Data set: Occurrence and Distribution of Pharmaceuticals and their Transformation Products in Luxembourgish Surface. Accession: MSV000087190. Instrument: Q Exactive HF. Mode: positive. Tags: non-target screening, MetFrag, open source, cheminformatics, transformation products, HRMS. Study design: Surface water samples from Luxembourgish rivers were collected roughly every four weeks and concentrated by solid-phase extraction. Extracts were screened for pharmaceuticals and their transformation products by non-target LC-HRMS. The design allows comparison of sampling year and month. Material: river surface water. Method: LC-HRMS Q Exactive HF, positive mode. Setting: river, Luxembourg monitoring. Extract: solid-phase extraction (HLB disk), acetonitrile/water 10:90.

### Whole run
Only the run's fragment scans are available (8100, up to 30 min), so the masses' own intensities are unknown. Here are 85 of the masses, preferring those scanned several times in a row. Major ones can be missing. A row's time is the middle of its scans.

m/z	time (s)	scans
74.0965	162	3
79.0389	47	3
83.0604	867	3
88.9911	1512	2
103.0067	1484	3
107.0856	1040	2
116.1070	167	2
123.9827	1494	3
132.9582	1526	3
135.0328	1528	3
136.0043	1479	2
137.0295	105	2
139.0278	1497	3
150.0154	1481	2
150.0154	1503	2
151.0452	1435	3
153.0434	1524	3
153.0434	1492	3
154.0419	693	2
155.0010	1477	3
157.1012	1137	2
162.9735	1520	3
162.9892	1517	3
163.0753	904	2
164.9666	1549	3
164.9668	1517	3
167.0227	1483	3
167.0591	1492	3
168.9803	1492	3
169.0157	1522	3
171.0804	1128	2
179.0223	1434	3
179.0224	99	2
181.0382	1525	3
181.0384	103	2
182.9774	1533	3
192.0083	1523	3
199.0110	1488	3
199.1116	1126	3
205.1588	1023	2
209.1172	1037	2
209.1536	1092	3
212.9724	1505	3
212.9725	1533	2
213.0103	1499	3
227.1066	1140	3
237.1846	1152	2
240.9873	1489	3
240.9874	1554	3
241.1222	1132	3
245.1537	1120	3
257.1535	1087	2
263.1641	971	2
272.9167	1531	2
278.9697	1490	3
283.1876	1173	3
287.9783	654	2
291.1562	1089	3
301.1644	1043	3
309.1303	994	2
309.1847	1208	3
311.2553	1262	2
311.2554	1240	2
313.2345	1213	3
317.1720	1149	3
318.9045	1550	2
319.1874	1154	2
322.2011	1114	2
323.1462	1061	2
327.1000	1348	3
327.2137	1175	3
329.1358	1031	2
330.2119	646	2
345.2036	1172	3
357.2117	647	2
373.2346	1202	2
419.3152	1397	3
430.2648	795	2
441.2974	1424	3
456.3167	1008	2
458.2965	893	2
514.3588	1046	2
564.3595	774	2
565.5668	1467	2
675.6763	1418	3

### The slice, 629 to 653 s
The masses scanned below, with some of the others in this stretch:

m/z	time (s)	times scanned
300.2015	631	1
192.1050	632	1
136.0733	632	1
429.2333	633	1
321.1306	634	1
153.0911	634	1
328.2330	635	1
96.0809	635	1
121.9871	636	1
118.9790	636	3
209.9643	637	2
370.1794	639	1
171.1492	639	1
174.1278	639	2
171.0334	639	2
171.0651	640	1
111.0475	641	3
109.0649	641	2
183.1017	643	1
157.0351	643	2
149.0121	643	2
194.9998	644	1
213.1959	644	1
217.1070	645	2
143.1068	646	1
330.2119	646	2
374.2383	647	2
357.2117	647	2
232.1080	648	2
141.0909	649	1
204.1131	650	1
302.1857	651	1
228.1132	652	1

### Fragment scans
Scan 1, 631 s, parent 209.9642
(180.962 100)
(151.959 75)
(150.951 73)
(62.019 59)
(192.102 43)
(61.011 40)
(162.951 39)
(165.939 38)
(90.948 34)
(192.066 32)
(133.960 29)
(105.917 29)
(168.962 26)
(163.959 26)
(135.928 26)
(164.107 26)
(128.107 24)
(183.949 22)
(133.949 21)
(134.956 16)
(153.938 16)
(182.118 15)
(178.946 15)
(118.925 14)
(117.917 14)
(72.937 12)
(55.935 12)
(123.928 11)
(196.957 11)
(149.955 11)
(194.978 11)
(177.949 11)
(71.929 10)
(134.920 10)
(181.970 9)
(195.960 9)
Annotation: Likely inorganic or metal-containing ion. Confidence 0.80.

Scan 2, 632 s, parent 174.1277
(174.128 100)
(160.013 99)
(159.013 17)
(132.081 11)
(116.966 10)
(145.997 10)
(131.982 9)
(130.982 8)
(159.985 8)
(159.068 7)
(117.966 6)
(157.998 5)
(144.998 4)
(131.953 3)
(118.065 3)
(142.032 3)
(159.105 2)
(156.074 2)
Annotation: Best ion formula, uncertain: C12H16N+. This spectrum alone may not be enough to confirm it.

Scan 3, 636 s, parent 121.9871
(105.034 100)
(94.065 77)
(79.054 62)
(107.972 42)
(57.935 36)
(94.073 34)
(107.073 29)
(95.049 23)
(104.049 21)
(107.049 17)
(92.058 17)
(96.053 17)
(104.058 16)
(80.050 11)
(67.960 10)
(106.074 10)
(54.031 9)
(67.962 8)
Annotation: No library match. No confident formula.

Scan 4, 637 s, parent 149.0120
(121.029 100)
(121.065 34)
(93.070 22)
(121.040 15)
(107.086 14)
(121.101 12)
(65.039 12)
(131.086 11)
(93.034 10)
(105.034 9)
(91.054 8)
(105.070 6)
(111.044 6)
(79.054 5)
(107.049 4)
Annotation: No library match. No confident formula.

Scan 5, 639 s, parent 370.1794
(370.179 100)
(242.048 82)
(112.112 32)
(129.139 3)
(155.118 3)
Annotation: Amisulpride, CCN1CCCC1CNC(=O)c1cc(S(=O)(=O)CC)c(N)cc1OC; C17H27N3O4S, [M+H]+. No standard was run. Confidence 0.97. Likely class: Benzene and substituted derivatives.
Peaks:
370.179 C17H28N3O4S+ (precursor)
242.048 C10H12NO4S+ (piece *C(=O)c1cc(S(=O)(=O)CC)c(N)cc1OC)
112.112 C7H14N+ (piece *CC1CCCN1CC)
Chance of each structure for C17H27N3O4S [M+H]+:
Amisulpride, CCN1CCCC1CNC(=O)c1cc(S(=O)(=O)CC)c(N)cc1OC 97%
other 3%

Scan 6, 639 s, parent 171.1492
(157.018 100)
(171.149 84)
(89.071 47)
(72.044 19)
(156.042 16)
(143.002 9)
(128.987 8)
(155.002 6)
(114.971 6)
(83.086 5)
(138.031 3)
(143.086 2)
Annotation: Best ion formula, uncertain: C9H19N2O+.

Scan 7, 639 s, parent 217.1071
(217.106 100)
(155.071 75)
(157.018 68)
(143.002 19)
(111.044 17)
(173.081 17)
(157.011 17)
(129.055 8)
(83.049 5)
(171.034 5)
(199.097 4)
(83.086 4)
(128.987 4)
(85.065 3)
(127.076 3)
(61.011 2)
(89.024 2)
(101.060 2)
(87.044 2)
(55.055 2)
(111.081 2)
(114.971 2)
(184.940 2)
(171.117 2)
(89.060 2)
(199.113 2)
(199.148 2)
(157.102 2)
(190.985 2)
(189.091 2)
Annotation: Ion C10H17O5+, likely [M+H]+ of C10H16O5; structure open. A better scan would help confirm this. Confidence 0.76.
Peaks:
217.106 C10H17O5+ (precursor)
199.097 C10H15O4+ (loss of H2O)
173.081 C8H13O4+ (loss of C2H4O)
155.071 C8H11O3+ (loss of C2H6O2)
129.055 C6H9O3+ (loss of C4H8O2)
111.044 C6H7O2+
85.065 C5H9O+
83.086 C6H11+
83.049 C5H7O+
Chance of each structure:
Lactone G (AA-DEG), O=C1CCCCC(=O)OCCOCCO1 as [M+H]+ 17%
bis(2-hydroxyethyl) hexanedioate, O=C(CCCCC(=O)OCCO)OCCO as [M+H-H2O]+ 5%
other 78%

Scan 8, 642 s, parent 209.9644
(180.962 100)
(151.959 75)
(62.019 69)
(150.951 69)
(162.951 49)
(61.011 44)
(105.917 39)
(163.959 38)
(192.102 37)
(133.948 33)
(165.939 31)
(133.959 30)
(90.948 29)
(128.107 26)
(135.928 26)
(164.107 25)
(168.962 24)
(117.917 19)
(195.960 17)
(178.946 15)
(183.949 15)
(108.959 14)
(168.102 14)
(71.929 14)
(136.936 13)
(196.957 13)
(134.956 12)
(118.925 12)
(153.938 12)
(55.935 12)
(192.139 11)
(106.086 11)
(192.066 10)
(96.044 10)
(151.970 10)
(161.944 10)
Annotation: Likely inorganic or metal-containing ion. Confidence 0.80.

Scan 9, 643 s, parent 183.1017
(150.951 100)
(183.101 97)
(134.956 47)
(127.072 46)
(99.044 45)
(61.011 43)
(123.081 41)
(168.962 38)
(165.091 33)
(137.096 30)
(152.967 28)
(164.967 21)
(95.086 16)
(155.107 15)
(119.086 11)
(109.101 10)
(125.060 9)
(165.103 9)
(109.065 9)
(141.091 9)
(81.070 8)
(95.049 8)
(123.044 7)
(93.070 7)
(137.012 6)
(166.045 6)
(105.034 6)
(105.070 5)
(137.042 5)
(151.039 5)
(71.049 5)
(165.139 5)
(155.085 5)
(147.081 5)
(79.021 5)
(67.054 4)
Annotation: Ion C10H15O3+, likely [M+H]+ of C10H14O3; structure open.

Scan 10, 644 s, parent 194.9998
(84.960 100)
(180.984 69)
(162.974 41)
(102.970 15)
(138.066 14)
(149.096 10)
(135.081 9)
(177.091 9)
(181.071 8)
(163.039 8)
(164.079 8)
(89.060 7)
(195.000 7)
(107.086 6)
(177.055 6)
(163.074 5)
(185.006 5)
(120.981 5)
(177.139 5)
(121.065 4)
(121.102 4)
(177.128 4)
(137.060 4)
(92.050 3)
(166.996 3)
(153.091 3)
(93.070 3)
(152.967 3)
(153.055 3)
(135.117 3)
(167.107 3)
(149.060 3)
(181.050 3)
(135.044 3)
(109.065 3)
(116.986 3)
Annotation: Likely inorganic or metal-containing ion. Confidence 0.80.

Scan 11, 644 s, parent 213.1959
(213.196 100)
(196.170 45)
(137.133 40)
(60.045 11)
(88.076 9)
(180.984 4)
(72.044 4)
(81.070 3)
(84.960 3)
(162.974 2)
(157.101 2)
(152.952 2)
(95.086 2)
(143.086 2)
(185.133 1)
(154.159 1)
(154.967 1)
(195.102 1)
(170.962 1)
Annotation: Ion formula C12H25N2O+; adduct and structure open. Confidence 0.99.
Peaks:
213.196 C12H25N2O+ (precursor)
196.170 C12H22NO+ (loss of NH3)
137.133 C10H17+ (loss of C2H8N2O)
95.086 C7H11+
88.076 C4H10NO+
81.070 C6H9+
72.044 C3H6NO+
60.045 C2H6NO+

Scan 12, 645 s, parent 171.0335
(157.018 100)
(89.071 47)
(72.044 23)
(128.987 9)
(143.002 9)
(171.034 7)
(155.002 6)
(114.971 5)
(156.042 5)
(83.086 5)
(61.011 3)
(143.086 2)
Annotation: Reads as calcium adduct ion (CaC7H10NNa+). Confidence 0.72.

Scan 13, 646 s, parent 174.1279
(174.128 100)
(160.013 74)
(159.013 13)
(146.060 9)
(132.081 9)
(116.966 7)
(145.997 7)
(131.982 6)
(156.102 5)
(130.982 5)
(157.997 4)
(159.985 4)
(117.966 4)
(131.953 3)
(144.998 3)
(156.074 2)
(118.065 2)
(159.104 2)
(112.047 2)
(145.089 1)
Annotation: Best ion formula, uncertain: C12H16N+. This spectrum alone may not be enough to confirm it.

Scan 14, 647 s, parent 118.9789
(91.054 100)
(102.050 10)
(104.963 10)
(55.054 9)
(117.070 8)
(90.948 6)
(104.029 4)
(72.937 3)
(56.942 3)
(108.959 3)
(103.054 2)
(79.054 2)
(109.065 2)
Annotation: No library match. No confident formula.

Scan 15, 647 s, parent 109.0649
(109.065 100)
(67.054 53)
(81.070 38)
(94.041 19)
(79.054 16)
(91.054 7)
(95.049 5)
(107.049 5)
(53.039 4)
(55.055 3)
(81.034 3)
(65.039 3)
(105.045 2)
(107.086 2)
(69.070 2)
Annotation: Ion formula C7H9O+; adduct and structure open. Confidence 1.00.
Peaks:
109.065 C7H9O+ (precursor)
95.049 C6H7O+ (loss of CH2)
94.041 C6H6O+•
91.054 C7H7+ (loss of H2O)
81.070 C6H9+ (loss of CO)
81.034 C5H5O+ (loss of C2H4)
79.054 C6H7+ (loss of CH2O)
67.054 C5H7+ (loss of C2H2O)
65.039 C5H5+ (loss of C2H4O)
55.055 C4H7+ (loss of C3H2O)
53.039 C4H5+ (loss of C3H4O)

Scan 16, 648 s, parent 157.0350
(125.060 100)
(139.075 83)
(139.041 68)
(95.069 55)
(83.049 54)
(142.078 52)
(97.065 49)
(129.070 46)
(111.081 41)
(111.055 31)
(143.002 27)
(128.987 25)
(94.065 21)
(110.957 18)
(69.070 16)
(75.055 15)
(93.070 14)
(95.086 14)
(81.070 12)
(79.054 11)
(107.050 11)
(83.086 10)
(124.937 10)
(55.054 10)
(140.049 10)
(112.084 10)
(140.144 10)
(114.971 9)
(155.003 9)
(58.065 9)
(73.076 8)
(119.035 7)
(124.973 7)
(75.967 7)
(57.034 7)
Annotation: Best ion formula, uncertain: C4H13O2S2+. Another ion of the same compound would help confirm this.

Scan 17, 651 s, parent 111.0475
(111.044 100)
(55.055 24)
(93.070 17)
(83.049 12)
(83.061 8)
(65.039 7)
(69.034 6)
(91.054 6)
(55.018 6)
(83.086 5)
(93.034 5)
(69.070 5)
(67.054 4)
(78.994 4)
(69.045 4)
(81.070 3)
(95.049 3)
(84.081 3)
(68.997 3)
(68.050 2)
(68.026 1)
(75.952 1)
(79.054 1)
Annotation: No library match. No confident formula.

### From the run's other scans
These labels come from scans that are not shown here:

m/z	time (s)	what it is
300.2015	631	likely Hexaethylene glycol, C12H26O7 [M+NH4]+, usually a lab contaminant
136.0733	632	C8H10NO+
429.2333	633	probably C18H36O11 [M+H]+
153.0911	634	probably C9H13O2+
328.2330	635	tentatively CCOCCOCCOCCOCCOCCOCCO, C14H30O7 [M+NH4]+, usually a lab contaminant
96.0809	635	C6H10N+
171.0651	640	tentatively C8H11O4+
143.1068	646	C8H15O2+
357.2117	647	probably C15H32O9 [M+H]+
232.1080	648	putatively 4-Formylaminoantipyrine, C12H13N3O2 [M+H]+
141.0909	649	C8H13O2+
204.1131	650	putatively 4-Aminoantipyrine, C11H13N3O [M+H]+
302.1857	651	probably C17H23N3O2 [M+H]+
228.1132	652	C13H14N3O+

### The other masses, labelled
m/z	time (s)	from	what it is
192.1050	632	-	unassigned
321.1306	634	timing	probably [M+K]+ of the molecule that gives 300.2015 (likely Hexaethylene glycol), usually a lab contaminant
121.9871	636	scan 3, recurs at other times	unassigned (perhaps background, or a peak's tail)
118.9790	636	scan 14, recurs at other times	unassigned (perhaps background, or a peak's tail)
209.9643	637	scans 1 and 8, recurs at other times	probably an inorganic or metal-containing ion (perhaps background, or a peak's tail)
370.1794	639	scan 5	Amisulpride, C17H27N3O4S [M+H]+
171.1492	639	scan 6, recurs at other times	tentatively C9H19N2O+ (perhaps background, or a peak's tail)
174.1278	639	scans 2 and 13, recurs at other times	tentatively C12H16N+ (perhaps background, or a peak's tail)
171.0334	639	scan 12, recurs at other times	probably a calcium adduct ion (perhaps background, or a peak's tail)
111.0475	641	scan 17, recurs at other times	unassigned (perhaps background, or a peak's tail)
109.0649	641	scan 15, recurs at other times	C7H9O+ (perhaps background, or a peak's tail)
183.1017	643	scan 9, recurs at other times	probably C10H14O3 [M+H]+ (perhaps background, or a peak's tail)
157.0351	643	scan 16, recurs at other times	tentatively C4H13O2S2+ (perhaps background, or a peak's tail)
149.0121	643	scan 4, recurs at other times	unassigned (perhaps background, or a peak's tail)
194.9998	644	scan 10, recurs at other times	probably an inorganic or metal-containing ion (perhaps background, or a peak's tail)
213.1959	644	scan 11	C12H25N2O+
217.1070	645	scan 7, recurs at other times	probably C10H16O5 [M+H]+ (perhaps background, or a peak's tail)
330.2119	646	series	likely a PEG-type polymer or detergent, in a series 44.026 Da apart in neutral mass
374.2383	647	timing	probably [M+NH4]+ of the molecule that gives 357.2117 (C15H32O9)

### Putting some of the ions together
- At 631 s, 2 masses probably come from one molecule, likely Hexaethylene glycol (C12H26O7), usually a lab contaminant: 300.2015 [M+NH4]+ and 321.1306 [M+K]+.
- At 647 s, 2 masses probably come from one molecule, C15H32O9: 357.2117 [M+H]+ and 374.2383 [M+NH4]+.